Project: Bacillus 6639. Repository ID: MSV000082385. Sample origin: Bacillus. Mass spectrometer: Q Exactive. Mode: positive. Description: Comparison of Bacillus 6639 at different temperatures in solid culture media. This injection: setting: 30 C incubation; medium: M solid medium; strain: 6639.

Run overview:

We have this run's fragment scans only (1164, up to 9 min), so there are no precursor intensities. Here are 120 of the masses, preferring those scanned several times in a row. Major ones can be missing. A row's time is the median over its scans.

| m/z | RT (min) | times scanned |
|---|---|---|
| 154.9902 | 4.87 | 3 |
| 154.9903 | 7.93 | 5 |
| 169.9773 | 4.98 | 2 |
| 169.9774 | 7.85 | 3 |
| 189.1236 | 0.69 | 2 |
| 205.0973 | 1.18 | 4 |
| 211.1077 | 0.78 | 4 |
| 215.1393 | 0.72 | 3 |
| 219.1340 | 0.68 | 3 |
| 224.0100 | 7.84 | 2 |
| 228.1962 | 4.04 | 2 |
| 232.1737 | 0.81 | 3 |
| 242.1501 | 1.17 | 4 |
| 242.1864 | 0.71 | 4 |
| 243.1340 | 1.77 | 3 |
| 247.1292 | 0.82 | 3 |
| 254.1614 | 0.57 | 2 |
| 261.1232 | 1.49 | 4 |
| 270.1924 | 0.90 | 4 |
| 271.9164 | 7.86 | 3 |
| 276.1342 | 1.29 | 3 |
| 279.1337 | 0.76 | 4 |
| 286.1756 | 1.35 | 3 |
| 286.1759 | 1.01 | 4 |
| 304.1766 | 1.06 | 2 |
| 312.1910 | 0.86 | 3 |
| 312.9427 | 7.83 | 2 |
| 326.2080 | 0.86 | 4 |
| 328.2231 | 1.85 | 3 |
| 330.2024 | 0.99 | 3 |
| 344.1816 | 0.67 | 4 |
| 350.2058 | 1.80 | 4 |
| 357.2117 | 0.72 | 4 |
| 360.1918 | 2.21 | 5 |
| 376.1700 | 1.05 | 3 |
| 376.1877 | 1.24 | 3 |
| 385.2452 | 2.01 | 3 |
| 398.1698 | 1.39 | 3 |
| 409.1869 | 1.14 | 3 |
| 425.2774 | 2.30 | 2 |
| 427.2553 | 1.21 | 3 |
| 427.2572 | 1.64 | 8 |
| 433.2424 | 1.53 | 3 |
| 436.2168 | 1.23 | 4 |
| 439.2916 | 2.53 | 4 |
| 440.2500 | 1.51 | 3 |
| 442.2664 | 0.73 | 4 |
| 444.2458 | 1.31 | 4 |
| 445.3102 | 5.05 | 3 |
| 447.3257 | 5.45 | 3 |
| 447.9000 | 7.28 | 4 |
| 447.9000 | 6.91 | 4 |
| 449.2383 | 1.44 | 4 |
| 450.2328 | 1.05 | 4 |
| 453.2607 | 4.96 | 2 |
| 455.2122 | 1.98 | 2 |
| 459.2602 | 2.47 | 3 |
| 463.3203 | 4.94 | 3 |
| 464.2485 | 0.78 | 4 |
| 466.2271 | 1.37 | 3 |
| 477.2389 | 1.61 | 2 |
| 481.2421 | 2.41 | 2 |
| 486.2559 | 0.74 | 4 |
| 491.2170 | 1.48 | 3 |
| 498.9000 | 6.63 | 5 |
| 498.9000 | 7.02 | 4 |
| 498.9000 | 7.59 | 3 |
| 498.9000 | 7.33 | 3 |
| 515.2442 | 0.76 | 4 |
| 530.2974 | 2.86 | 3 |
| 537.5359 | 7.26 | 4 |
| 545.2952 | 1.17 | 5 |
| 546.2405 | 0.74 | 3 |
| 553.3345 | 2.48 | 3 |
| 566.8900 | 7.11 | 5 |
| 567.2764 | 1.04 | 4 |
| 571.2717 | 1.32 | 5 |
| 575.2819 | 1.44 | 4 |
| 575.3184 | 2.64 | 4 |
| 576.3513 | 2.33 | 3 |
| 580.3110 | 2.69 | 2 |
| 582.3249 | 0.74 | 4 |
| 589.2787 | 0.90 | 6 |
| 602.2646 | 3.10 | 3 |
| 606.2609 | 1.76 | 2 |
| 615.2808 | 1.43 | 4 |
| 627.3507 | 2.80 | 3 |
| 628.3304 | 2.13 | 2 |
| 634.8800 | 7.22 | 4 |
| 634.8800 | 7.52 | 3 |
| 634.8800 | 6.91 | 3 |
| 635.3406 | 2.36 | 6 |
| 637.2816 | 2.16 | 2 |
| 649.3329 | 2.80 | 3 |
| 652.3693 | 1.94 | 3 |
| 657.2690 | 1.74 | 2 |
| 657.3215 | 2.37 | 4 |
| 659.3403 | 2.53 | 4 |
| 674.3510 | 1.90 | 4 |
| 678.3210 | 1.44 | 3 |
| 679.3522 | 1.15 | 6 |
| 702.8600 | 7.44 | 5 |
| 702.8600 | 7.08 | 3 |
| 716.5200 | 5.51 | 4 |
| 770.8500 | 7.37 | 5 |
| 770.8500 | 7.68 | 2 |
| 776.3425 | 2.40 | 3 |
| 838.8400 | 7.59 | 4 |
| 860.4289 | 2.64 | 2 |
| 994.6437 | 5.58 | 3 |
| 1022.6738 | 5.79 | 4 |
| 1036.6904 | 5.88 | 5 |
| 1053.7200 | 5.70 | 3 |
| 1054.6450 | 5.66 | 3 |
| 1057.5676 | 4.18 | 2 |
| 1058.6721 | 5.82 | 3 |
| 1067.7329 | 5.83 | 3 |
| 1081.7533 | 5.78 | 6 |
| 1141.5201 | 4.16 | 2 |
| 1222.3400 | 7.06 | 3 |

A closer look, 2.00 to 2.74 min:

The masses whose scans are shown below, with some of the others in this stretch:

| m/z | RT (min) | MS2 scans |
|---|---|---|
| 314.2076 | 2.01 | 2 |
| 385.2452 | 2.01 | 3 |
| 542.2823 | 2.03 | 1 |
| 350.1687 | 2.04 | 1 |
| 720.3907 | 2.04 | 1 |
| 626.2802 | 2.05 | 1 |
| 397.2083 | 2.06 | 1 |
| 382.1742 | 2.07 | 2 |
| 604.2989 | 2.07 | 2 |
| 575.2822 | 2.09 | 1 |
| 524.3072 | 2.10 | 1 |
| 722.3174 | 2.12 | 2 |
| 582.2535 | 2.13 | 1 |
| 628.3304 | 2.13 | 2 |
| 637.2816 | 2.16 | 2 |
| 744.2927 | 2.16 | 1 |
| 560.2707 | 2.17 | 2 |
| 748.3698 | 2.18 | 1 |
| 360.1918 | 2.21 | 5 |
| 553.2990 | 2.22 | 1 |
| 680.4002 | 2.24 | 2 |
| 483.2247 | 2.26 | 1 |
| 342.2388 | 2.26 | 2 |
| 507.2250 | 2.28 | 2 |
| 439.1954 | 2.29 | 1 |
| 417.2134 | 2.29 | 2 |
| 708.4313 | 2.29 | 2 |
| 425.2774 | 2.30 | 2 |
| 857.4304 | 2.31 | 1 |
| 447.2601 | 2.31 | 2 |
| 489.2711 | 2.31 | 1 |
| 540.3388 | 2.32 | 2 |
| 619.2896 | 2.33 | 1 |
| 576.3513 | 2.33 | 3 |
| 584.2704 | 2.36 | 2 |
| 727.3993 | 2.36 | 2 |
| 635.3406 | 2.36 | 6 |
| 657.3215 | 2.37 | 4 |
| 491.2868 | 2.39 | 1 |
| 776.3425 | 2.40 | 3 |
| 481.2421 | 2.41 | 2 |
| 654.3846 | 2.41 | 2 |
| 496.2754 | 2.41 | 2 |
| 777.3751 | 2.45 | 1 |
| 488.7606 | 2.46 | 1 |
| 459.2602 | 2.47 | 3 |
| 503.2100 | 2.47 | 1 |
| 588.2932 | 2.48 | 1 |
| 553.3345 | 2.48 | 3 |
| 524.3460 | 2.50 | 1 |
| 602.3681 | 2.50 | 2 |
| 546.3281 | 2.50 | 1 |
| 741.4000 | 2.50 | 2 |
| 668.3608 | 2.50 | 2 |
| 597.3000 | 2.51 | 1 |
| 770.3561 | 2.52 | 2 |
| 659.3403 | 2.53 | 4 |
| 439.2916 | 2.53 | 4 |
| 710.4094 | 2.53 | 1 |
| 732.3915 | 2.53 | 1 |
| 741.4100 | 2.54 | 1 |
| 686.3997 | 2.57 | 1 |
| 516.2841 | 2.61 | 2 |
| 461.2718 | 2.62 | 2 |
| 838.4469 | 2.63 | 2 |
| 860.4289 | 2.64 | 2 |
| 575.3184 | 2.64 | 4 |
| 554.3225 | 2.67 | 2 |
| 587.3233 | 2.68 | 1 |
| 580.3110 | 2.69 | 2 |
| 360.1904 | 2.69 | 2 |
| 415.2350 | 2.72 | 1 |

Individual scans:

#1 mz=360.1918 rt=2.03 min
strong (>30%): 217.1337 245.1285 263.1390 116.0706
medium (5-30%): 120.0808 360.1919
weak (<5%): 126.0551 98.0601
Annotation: The ion is C19H26N3O4+. Likely class: Polypeptides.
Peak formulas, by exact mass:
116.0706 C5H10NO2+
120.0808 C8H10N+
217.1337 C13H17N2O+
245.1285 C14H17N2O2+
263.1390 C14H19N2O3+ loss of C5H7NO
360.1919 C19H26N3O4+ (precursor)

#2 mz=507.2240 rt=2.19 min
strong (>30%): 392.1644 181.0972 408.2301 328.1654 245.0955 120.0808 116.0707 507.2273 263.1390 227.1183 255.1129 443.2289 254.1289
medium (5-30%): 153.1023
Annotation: Fragments with one fitting formula: 153.1023 C8H13N2O+, 120.0808 C8H10N+, 116.0707 C5H10NO2+. Commonly read as 120.0808 (phenylalanine immonium), though other structures fit. Tentative formulas, best first: C27H31N4O6+, score 0.13.

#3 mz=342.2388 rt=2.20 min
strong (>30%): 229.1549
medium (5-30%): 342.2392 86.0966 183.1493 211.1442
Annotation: Neutral formula C17H31N3O4 ([M+H]+); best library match diprotin A, SMILES C1CC(C(=O)NC(C(=O)O)C(C)CC)N(C(=O)C(N)C(C)CC)C1. Stereochemistry is not determined. Class: Organic acids and derivatives / Carboxylic acids and derivatives.
Peak formulas, by exact mass:
86.0966 C5H12N+
183.1493 C10H19N2O+
211.1442 C11H19N2O2+
229.1549 C11H21N2O3+
342.2392 C17H32N3O4+ (precursor)

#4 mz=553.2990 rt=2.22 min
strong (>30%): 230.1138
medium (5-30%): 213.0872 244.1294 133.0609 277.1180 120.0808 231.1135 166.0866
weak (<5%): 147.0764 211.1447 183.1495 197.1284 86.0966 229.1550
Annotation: Best ion formula, uncertain: C25H41N6O8+. This ion alone may not settle the call.
Peak formulas, by exact mass:
120.0808 C8H10N+
133.0609 C4H9N2O3+
147.0764 C5H11N2O3+
166.0866 C9H12NO2+
211.1447 C11H19N2O2+
213.0872 C9H13N2O4+
230.1138 C9H16N3O4+
231.1135 C13H15N2O2+
244.1294 C10H18N3O4+
277.1180 C14H17N2O4+

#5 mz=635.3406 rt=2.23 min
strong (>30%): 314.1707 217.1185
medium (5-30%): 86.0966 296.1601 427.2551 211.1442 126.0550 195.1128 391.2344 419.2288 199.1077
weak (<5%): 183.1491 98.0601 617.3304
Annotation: C30H47N6O9+; most likely C30H46N6O9 as [M+H]+. No structure assigned. Likely class: Polypeptides.
Peak formulas, by exact mass:
86.0966 C5H12N+
98.0601 C5H8NO+
126.0550 C6H8NO2+
183.1491 C10H19N2O+
195.1128 C10H15N2O2+
199.1077 C9H15N2O3+
211.1442 C11H19N2O2+
217.1185 C9H17N2O4+
296.1601 C14H22N3O4+
314.1707 C14H24N3O5+
427.2551 C20H35N4O6+
617.3304 C30H45N6O8+ loss of H2O
Structure candidates for C30H46N6O9 [M+H]+, most likely first:
CC(C)CC(NC(=O)C1CCCN1C(=O)C1CCC(=O)N1)C(=O)N1CCCC1C(=O)N1CCCC1C(=O)NC(C(=O)O)C(C)O (in silico) (13%)
CCC(C)C(NC(=O)C1CCCN1C(=O)C1CCC(=O)N1)C(=O)N1CCCC1C(=O)N1CCCC1C(=O)NC(C(=O)O)C(C)O (in silico) (3%)
other (84%)

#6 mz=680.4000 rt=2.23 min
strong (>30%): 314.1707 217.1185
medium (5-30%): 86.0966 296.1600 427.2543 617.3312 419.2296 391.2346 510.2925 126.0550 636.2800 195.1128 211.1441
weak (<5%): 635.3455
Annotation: Fragments with one fitting formula: 126.0550 C6H8NO2+, 86.0966 C5H12N+.

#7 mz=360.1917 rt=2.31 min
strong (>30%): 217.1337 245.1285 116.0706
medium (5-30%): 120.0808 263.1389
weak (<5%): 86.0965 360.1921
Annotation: [M+H]+ of C19H25N3O4; probably Pro-Phe-Pro, O=C(NC(Cc1ccccc1)C(=O)N1CCCC1C(=O)O)C1CCCN1 or a near isomer. Likely class: Polypeptides.
Peak formulas, by exact mass:
116.0706 C5H10NO2+
120.0808 C8H10N+
217.1337 C13H17N2O+
245.1285 C14H17N2O2+
263.1389 C14H19N2O3+ loss of C5H7NO
360.1921 C19H26N3O4+ (precursor)

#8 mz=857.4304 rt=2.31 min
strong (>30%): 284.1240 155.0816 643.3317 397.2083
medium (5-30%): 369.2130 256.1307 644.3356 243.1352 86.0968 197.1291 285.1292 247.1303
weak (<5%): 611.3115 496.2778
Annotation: Fragments with one fitting formula: 155.0816 C7H11N2O2+, 86.0968 C5H12N+.

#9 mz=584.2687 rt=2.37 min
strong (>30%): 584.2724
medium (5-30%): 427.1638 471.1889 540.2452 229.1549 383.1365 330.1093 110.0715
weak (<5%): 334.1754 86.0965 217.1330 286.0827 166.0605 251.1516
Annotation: Fragments with one fitting formula: 166.0605 C7H8N3O2+, 110.0715 C5H8N3+, 86.0965 C5H12N+. Commonly read as 110.0715 (histidine immonium), though other structures fit.

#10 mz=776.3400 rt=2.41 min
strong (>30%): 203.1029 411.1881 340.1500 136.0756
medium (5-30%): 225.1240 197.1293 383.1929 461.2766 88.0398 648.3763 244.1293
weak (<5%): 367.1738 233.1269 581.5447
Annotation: Fragments with one fitting formula: 136.0756 C8H10NO+, 88.0398 C3H6NO2+. Commonly read as 136.0756 (tyrosine immonium), though other structures fit.

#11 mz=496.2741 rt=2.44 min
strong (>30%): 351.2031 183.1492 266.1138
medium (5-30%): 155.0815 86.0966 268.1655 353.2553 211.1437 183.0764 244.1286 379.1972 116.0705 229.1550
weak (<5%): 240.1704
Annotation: Fragments with one fitting formula: 155.0815 C7H11N2O2+, 116.0705 C5H10NO2+, 86.0966 C5H12N+. Commonly read as 86.0966 (leucine or isoleucine immonium), though other structures fit.

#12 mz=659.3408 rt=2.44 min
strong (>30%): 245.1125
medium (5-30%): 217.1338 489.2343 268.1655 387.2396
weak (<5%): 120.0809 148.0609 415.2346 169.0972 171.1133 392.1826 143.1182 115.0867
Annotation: [M+H]+ of C32H46N6O9; probably CC(NC(=O)C(N)C(C)C)C(=O)N1CCCC1C(=O)NC(Cc1ccccc1)C(=O)N1CCCC1C(=O)NC(CCC(=O)O)C(=O)O or a near isomer. Likely class: Carboxylic acids and derivatives.
Peak formulas, by exact mass:
120.0809 C8H10N+
217.1338 C13H17N2O+
245.1125 C10H17N2O5+
268.1655 C13H22N3O3+
489.2343 C24H33N4O7+

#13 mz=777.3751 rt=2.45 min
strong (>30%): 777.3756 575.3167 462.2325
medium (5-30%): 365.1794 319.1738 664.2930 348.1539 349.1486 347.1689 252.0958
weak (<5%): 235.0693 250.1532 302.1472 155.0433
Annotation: C33H54N8NaO12+; most likely C33H54N8O12 as [M+Na]+. No structure assigned.
Peak formulas, by exact mass:
250.1532 C11H21N3NaO2+
252.0958 C9H15N3NaO4+
777.3756 C33H54N8NaO12+ (precursor)

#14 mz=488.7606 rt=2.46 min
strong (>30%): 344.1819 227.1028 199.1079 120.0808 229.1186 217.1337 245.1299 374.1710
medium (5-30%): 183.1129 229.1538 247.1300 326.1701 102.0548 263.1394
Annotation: Fragments with one fitting formula: 120.0808 C8H10N+, 102.0548 C4H8NO2+. Commonly read as 120.0808 (phenylalanine immonium), though other structures fit.

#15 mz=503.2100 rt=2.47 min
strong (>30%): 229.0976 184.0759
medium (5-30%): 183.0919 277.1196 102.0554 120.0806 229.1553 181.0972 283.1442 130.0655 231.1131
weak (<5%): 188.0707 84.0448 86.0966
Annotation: Fragments with one fitting formula: 130.0655 C9H8N+, 120.0806 C8H10N+, 102.0554 C4H8NO2+.

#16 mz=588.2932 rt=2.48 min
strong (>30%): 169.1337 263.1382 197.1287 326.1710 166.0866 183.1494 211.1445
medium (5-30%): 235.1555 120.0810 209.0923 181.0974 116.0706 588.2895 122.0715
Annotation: Fragments with one fitting formula: 169.1337 C9H17N2O+, 166.0866 C9H12NO2+, 122.0715 C6H8N3+, 120.0810 C8H10N+, 116.0706 C5H10NO2+. Commonly read as 120.0810 (phenylalanine immonium), though other structures fit.

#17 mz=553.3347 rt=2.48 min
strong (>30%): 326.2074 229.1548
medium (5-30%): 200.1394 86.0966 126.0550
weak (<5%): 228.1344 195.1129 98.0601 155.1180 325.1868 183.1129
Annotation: Tentatively CCC(C)C(NC(=O)C(N)CC(N)=O)C(=O)N1CCCC1C(=O)N1CCCC1C(=O)NC(CC(C)C)C(=O)O or a related isomer (C26H44N6O7, [M+H]+). Likely class: Polypeptides.
Peak formulas, by exact mass:
86.0966 C5H12N+
126.0550 C6H8NO2+
200.1394 C9H18N3O2+
228.1344 C10H18N3O3+
229.1548 C11H21N2O3+
326.2074 C16H28N3O4+

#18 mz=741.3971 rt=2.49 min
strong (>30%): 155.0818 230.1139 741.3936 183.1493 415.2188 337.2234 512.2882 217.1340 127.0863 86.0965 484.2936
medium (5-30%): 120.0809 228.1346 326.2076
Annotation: Best ion formula, uncertain: C36H53N8O9+.
Peak formulas, by exact mass:
86.0965 C5H12N+
120.0809 C8H10N+
127.0863 C6H11N2O+
155.0818 C7H11N2O2+
183.1493 C10H19N2O+
217.1340 C13H17N2O+
228.1346 C10H18N3O3+
230.1139 C9H16N3O4+
512.2882 C27H38N5O5+
741.3936 C36H53N8O9+ (precursor)
Structure candidates for C36H52N8O9 [M+H]+, most likely first:
CCC(C)C(NC(=O)C1CCCN1C(=O)CNC(=O)C1CCCN1C(=O)C(N)Cc1ccccc1)C(=O)N1CCCC1C(=O)NC(CC(N)=O)C(=O)O (30%)
other (70%)

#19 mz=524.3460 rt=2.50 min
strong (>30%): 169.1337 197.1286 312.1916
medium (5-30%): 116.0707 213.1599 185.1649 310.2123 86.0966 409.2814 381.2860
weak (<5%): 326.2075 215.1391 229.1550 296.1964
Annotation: Tentatively CC(C)CC(NC(=O)C(N)C(C)C)C(=O)N1CCCC1C(=O)NC(C(=O)N1CCCC1C(=O)O)C(C)C or a related isomer (C26H45N5O6, [M+H]+). Likely class: Polypeptides.
Peak formulas, by exact mass:
86.0966 C5H12N+
116.0707 C5H10NO2+
169.1337 C9H17N2O+
185.1649 C10H21N2O+
197.1286 C10H17N2O2+
213.1599 C11H21N2O2+
310.2123 C16H28N3O3+
312.1916 C15H26N3O4+
326.2075 C16H28N3O4+
381.2860 C20H37N4O3+
409.2814 C21H37N4O4+

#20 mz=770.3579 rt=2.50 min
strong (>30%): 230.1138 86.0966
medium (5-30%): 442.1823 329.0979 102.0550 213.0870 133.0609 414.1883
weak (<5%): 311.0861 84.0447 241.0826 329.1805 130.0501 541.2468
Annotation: C33H52N7O14+; most likely C33H51N7O14 as [M+H]+. No structure assigned. Likely class: Carboxylic acids and derivatives.
Peak formulas, by exact mass:
84.0447 C4H6NO+
86.0966 C5H12N+
102.0550 C4H8NO2+
133.0609 C4H9N2O3+
213.0870 C9H13N2O4+
230.1138 C9H16N3O4+
329.0979 C13H17N2O8+

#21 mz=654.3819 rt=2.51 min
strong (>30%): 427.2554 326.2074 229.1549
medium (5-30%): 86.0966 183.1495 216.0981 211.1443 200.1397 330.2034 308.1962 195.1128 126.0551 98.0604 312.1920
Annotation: Tentatively CCC(C)C(NC(=O)C(N)CC(N)=O)C(=O)N1CCCC1C(=O)N1CCCC1C(=O)NC(CC(C)C)C(=O)NC(C(=O)O)C(C)O or a related isomer (C30H51N7O9, [M+H]+). Likely class: Polypeptides.
Peak formulas, by exact mass:
86.0966 C5H12N+
98.0604 C5H8NO+
126.0551 C6H8NO2+
183.1495 C10H19N2O+
195.1128 C10H15N2O2+
200.1397 C9H18N3O2+
211.1443 C11H19N2O2+
216.0981 C8H14N3O4+
229.1549 C11H21N2O3+
308.1962 C16H26N3O3+
326.2074 C16H28N3O4+
427.2554 C20H35N4O6+
Structure candidates for C30H51N7O9 [M+H]+, most likely first:
CCC(C)C(NC(=O)C(N)CC(N)=O)C(=O)N1CCCC1C(=O)N1CCCC1C(=O)NC(CC(C)C)C(=O)NC(C(=O)O)C(C)O (17%)
CC(C)CC(NC(=O)C1CCCN1C(=O)C1CCCN1C(=O)C(CC(C)C)NC(=O)C(N)CC(N)=O)C(=O)NC(C(=O)O)C(C)O (6%)
other (77%)

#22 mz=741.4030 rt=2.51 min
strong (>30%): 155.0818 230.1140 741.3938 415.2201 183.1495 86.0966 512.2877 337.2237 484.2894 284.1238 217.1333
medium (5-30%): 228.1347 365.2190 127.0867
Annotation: Fragments with one fitting formula: 155.0818 C7H11N2O2+, 127.0867 C6H11N2O+, 86.0966 C5H12N+. Commonly read as 86.0966 (leucine or isoleucine immonium), though other structures fit.

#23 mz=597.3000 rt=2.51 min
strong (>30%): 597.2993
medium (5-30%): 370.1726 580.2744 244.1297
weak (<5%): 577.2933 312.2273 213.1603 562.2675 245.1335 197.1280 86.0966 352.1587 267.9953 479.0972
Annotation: Elutes with scan 17, and together they fit one molecule, C26H44N6O7, as [M+H]+ there and [M+2Na-H]+ here. Going by this scan only: Neutral losses: NH3 to 580.2744, HF to 577.2933. Fragments with one fitting formula: 86.0966 C5H12N+.

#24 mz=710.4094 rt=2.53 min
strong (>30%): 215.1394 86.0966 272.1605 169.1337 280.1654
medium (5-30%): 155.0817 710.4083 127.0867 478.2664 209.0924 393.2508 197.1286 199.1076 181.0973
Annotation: Tentatively CC(C)CC(NC(=O)C(NC(=O)C1CCCN1C(=O)C(N)CCC(=O)O)C(C)C)C(=O)NCC(=O)N1CCCC1C(=O)NC(C(=O)O)C(C)C or a related isomer (C33H55N7O10, [M+H]+).
Peak formulas, by exact mass:
86.0966 C5H12N+
127.0867 C6H11N2O+
155.0817 C7H11N2O2+
169.1337 C9H17N2O+
181.0973 C9H13N2O2+
197.1286 C10H17N2O2+
199.1076 C9H15N2O3+
209.0924 C10H13N2O3+
215.1394 C10H19N2O3+
272.1605 C12H22N3O4+
280.1654 C14H22N3O3+
393.2508 C20H33N4O4+
710.4083 C33H56N7O10+ (precursor)

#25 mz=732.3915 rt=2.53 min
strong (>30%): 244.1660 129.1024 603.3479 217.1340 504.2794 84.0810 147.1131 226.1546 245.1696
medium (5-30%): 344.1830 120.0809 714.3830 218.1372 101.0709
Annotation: Comes out with scan 24, and the two masses fit one molecule, C33H55N7O10, as [M+H]+ there and [M+Na]+ here. Tentatively CC(C)CC(NC(=O)C(NC(=O)C1CCCN1C(=O)C(N)CCC(=O)O)C(C)C)C(=O)NCC(=O)N1CCCC1C(=O)NC(C(=O)O)C(C)C or a related isomer (C33H55N7O10, [M+Na]+). This ion alone may not settle the call.
Peak formulas, by exact mass:
84.0810 C5H10N+
101.0709 C4H9N2O+
120.0809 C8H10N+
129.1024 C6H13N2O+
147.1131 C6H15N2O2+
217.1340 C13H17N2O+
226.1546 C11H20N3O2+
244.1660 C11H22N3O3+
603.3479 C28H48N6NaO7+
714.3830 C33H53N7NaO9+ loss of H2O

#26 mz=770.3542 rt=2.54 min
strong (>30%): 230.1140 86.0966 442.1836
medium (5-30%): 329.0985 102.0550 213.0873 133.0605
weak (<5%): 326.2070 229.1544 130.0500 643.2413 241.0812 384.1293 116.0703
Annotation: C33H52N7O14+; most likely C33H51N7O14 as [M+H]+. No structure assigned. Likely class: Carboxylic acids and derivatives.
Peak formulas, by exact mass:
86.0966 C5H12N+
102.0550 C4H8NO2+
133.0605 C4H9N2O3+
213.0873 C9H13N2O4+
230.1140 C9H16N3O4+

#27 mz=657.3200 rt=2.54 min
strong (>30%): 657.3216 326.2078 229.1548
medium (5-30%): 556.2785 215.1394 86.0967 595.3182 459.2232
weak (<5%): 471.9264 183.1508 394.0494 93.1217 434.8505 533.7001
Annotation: This mass peaks at the same time as that of scan 5, and the two masses fit one molecule, C30H46N6O9, as [M+H]+ there and [M+Na]+ here. So this ion is probably C30H46N6NaO9+.
Peak formulas, by exact mass:
86.0967 C5H12N+
215.1394 C10H19N2O3+
229.1548 C11H21N2O3+
326.2078 C16H28N3O4+
556.2785 C28H38N5O7+
657.3216 C30H46N6NaO9+ (precursor)
Structure candidates for C30H46N6O9 [M+Na]+, most likely first:
CC(C)CC(NC(=O)C1CCCN1C(=O)C1CCC(=O)N1)C(=O)N1CCCC1C(=O)N1CCCC1C(=O)NC(C(=O)O)C(C)O (in silico) (10%)
CCC(C)C(NC(=O)C1CCCN1C(=O)C1CCC(=O)N1)C(=O)N1CCCC1C(=O)N1CCCC1C(=O)NC(C(=O)O)C(C)O (in silico) (6%)
other (84%)

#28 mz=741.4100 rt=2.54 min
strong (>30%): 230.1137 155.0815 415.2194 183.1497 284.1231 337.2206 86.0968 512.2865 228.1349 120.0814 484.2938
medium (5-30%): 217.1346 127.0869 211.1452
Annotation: Fragments with one fitting formula: 155.0815 C7H11N2O2+, 127.0869 C6H11N2O+, 120.0814 C8H10N+, 86.0968 C5H12N+. Commonly read as 120.0814 (phenylalanine immonium), 86.0968 (leucine or isoleucine immonium), though other structures fit.

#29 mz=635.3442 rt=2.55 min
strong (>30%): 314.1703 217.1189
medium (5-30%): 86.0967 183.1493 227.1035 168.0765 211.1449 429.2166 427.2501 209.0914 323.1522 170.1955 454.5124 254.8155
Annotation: C30H47N6O9+; most likely C30H46N6O9 as [M+H]+. No structure assigned.
Peak formulas, by exact mass:
86.0967 C5H12N+
168.0765 C7H10N3O2+
183.1493 C10H19N2O+
209.0914 C10H13N2O3+
211.1449 C11H19N2O2+
314.1703 C14H24N3O5+
429.2166 C27H29N2O3+
Structure candidates for C30H46N6O9 [M+H]+, most likely first:
CC(C)CC(NC(=O)C1CCCN1C(=O)C1CCC(=O)N1)C(=O)N1CCCC1C(=O)N1CCCC1C(=O)NC(C(=O)O)C(C)O (in silico) (13%)
CCC(C)C(NC(=O)C1CCCN1C(=O)C1CCC(=O)N1)C(=O)N1CCCC1C(=O)N1CCCC1C(=O)NC(C(=O)O)C(C)O (in silico) (3%)
other (84%)

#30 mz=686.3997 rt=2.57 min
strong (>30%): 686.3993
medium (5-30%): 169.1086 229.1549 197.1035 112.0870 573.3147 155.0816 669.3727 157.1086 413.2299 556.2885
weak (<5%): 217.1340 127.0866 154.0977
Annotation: Tentatively CCC(C)C(NC(=O)C1CCCN1C(=O)C(Cc1ccccc1)NC(=O)C1CCCN1C(=O)CNC(=O)C(N)CCCNC(=N)N)C(=O)O or a related isomer (C33H51N9O7, [M+H]+). Likely class: Polypeptides.
Peak formulas, by exact mass:
112.0870 C5H10N3+
127.0866 C6H11N2O+
154.0977 C7H12N3O+
155.0816 C7H11N2O2+
157.1086 C6H13N4O+
169.1086 C7H13N4O+
197.1035 C8H13N4O2+
217.1340 C13H17N2O+
229.1549 C11H21N2O3+
556.2885 C27H38N7O6+
573.3147 C27H41N8O6+
669.3727 C33H49N8O7+ loss of NH3
686.3993 C33H52N9O7+ (precursor)

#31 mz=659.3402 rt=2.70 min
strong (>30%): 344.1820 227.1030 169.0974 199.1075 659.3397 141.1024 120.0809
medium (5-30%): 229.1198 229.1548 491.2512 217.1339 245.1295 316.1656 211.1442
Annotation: C32H47N6O9+; most likely C32H46N6O9 as [M+H]+. No structure assigned. Likely class: Carboxylic acids and derivatives.
Peak formulas, by exact mass:
120.0809 C8H10N+
141.1024 C7H13N2O+
169.0974 C8H13N2O2+
199.1075 C9H15N2O3+
211.1442 C11H19N2O2+
217.1339 C13H17N2O+
227.1030 C10H15N2O4+
229.1198 C11H13N6+
229.1548 C11H21N2O3+
245.1295 C14H17N2O2+
316.1656 C17H22N3O3+
344.1820 C15H26N3O6+
491.2512 C24H35N4O7+
659.3397 C32H47N6O9+ (precursor)
Structure candidates for C32H46N6O9 [M+H]+, most likely first:
CC(N)C(=O)N1CCCC1C(=O)NC(Cc1ccccc1)C(=O)N1CCCC1C(=O)NC(CCC(=O)O)C(=O)NC(C(=O)O)C(C)C (in silico) (23%)
other (77%)

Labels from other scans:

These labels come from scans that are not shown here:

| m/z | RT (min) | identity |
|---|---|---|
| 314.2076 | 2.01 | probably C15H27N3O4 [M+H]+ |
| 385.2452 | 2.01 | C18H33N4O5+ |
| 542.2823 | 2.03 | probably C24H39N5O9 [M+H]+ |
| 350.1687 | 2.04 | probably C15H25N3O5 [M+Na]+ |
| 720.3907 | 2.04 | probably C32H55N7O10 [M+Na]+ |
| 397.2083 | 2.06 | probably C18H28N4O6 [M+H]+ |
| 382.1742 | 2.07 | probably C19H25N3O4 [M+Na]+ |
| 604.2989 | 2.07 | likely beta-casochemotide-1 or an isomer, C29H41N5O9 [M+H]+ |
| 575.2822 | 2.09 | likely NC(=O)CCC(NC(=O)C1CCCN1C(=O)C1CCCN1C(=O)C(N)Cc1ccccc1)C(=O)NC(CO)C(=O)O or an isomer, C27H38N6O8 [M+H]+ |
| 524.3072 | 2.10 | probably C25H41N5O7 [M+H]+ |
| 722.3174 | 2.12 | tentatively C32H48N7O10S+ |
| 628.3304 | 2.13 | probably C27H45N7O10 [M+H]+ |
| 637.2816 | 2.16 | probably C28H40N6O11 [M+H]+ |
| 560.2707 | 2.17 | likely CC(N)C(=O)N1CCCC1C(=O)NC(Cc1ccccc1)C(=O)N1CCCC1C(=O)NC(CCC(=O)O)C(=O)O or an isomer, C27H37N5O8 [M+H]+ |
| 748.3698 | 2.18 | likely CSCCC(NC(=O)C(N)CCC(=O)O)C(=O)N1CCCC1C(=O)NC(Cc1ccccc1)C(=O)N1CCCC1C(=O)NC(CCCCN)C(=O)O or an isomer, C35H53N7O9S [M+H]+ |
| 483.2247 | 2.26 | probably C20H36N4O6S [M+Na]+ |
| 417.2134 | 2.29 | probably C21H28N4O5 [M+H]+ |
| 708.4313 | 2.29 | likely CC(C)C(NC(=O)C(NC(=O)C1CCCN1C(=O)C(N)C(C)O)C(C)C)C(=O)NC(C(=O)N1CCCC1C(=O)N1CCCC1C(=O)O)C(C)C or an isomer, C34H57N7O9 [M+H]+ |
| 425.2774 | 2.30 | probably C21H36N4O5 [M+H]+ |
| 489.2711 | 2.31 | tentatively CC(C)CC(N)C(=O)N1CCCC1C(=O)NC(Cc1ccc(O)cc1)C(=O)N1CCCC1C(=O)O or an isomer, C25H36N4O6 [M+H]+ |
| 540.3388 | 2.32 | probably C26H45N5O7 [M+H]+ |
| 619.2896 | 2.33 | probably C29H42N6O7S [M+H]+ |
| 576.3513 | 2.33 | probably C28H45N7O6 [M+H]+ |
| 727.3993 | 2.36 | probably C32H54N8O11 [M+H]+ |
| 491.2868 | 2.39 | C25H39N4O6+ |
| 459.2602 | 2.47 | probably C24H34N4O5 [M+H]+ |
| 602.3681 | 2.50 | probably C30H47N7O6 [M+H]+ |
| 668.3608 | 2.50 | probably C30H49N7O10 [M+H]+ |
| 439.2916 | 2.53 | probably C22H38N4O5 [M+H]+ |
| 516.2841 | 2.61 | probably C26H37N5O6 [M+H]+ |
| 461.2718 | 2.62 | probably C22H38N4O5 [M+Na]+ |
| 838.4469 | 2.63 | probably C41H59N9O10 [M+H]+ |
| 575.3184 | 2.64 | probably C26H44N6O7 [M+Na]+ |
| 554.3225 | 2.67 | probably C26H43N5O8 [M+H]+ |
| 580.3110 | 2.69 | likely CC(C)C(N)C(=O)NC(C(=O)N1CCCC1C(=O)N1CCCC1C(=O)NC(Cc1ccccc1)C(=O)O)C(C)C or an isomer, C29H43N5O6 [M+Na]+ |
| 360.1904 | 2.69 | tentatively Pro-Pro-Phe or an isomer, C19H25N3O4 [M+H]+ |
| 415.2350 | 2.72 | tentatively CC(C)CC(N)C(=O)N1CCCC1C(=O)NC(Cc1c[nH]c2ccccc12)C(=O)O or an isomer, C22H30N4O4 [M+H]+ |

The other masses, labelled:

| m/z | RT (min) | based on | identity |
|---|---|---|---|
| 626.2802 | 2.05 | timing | probably [M+Na]+ of the molecule that gives 604.2989 (likely beta-casochemotide-1 or an isomer) |
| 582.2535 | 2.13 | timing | probably [M+Na]+ of the molecule that gives 560.2707 (C27H37N5O8) |
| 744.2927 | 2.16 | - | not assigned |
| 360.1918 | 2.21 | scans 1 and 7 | likely Pro-Phe-Pro or an isomer, C19H25N3O4 [M+H]+ |
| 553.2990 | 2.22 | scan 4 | tentatively C25H41N6O8+ |
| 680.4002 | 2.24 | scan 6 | not assigned |
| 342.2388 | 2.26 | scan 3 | putatively diprotin A or an isomer, C17H31N3O4 [M+H]+ |
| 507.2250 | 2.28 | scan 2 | not assigned |
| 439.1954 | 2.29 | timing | probably [M+Na]+ of the molecule that gives 417.2134 (C21H28N4O5) |
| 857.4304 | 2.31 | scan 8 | not assigned |
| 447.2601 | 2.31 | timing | probably [M+Na]+ of the molecule that gives 425.2774 (C21H36N4O5) |
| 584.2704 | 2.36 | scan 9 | not assigned |
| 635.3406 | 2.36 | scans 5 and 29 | probably C30H46N6O9 [M+H]+ |
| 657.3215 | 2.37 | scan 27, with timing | probably [M+Na]+ of the molecule that gives 635.3406 (C30H46N6O9) |
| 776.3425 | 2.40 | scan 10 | not assigned |
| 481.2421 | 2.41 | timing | probably [M+Na]+ of the molecule that gives 459.2602 (C24H34N4O5) |
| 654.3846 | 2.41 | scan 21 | tentatively CCC(C)C(NC(=O)C(N)CC(N)=O)C(=O)N1CCCC1C(=O)N1CCCC1C(=O)NC(CC(C)C)C(=O)NC(C(=O)O)C(C)O or an isomer, C30H51N7O9 [M+H]+ |
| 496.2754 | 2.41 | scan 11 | not assigned |
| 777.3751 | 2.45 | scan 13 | probably C33H54N8O12 [M+Na]+ |
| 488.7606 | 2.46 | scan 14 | not assigned |
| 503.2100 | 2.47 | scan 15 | not assigned |
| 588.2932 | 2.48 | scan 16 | not assigned |
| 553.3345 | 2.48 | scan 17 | tentatively CCC(C)C(NC(=O)C(N)CC(N)=O)C(=O)N1CCCC1C(=O)N1CCCC1C(=O)NC(CC(C)C)C(=O)O or an isomer, C26H44N6O7 [M+H]+ |
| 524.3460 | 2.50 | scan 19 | tentatively CC(C)CC(NC(=O)C(N)C(C)C)C(=O)N1CCCC1C(=O)NC(C(=O)N1CCCC1C(=O)O)C(C)C or an isomer, C26H45N5O6 [M+H]+ |
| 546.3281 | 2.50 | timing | probably [M+Na]+ of the molecule that gives 524.3460 (C26H45N5O6) |
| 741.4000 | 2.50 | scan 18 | tentatively C36H53N8O9+ |
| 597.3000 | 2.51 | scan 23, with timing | probably [M+2Na-H]+ of the molecule that gives 553.3345 (C26H44N6O7) |
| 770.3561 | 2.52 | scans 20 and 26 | probably C33H51N7O14 [M+H]+ |
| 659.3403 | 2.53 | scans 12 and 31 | likely CC(NC(=O)C(N)C(C)C)C(=O)N1CCCC1C(=O)NC(Cc1ccccc1)C(=O)N1CCCC1C(=O)NC(CCC(=O)O)C(=O)O or an isomer, C32H46N6O9 [M+H]+ |
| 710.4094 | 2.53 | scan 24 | tentatively CC(C)CC(NC(=O)C(NC(=O)C1CCCN1C(=O)C(N)CCC(=O)O)C(C)C)C(=O)NCC(=O)N1CCCC1C(=O)NC(C(=O)O)C(C)C or an isomer, C33H55N7O10 [M+H]+ |
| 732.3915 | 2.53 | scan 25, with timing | probably [M+Na]+ of the molecule that gives 710.4094 (C33H55N7O10) |
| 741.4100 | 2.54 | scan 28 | not assigned |
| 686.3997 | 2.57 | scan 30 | tentatively CCC(C)C(NC(=O)C1CCCN1C(=O)C(Cc1ccccc1)NC(=O)C1CCCN1C(=O)CNC(=O)C(N)CCCNC(=N)N)C(=O)O or an isomer, C33H51N9O7 [M+H]+ |
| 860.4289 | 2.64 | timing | probably [M+Na]+ of the molecule that gives 838.4469 (C41H59N9O10) |
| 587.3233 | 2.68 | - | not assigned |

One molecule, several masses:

- At 2.07 min, 2 masses probably come from one molecule, likely beta-casochemotide-1 or an isomer (C29H41N5O9): 604.2989 [M+H]+ and 626.2802 [M+Na]+.
- At 2.17 min, 2 masses probably come from one molecule, likely CC(N)C(=O)N1CCCC1C(=O)NC(Cc1ccccc1)C(=O)N1CCCC1C(=O)NC(CCC(=O)O)C(=O)O or an isomer (C27H37N5O8): 560.2707 [M+H]+ and 582.2535 [M+Na]+.
- At 2.29 min, 2 masses probably come from one molecule, C21H28N4O5: 417.2134 [M+H]+ and 439.1954 [M+Na]+.
- At 2.30 min, 2 masses probably come from one molecule, C21H36N4O5: 425.2774 [M+H]+ and 447.2601 [M+Na]+.
- At 2.36 min, 2 masses probably come from one molecule, C30H46N6O9: 635.3406 [M+H]+ and 657.3215 [M+Na]+.
- At 2.47 min, 2 masses probably come from one molecule, C24H34N4O5: 459.2602 [M+H]+ and 481.2421 [M+Na]+.
- At 2.48 min, 2 masses probably come from one molecule, tentatively CCC(C)C(NC(=O)C(N)CC(N)=O)C(=O)N1CCCC1C(=O)N1CCCC1C(=O)NC(CC(C)C)C(=O)O or an isomer (C26H44N6O7): 553.3345 [M+H]+ and 597.3000 [M+2Na-H]+.
- At 2.50 min, 2 masses probably come from one molecule, tentatively CC(C)CC(NC(=O)C(N)C(C)C)C(=O)N1CCCC1C(=O)NC(C(=O)N1CCCC1C(=O)O)C(C)C or an isomer (C26H45N5O6): 524.3460 [M+H]+ and 546.3281 [M+Na]+.
- At 2.53 min, 2 masses probably come from one molecule, tentatively CC(C)CC(NC(=O)C(NC(=O)C1CCCN1C(=O)C(N)CCC(=O)O)C(C)C)C(=O)NCC(=O)N1CCCC1C(=O)NC(C(=O)O)C(C)C or an isomer (C33H55N7O10): 710.4094 [M+H]+ and 732.3915 [M+Na]+.
- At 2.63 min, 2 masses probably come from one molecule, C41H59N9O10: 838.4469 [M+H]+ and 860.4289 [M+Na]+.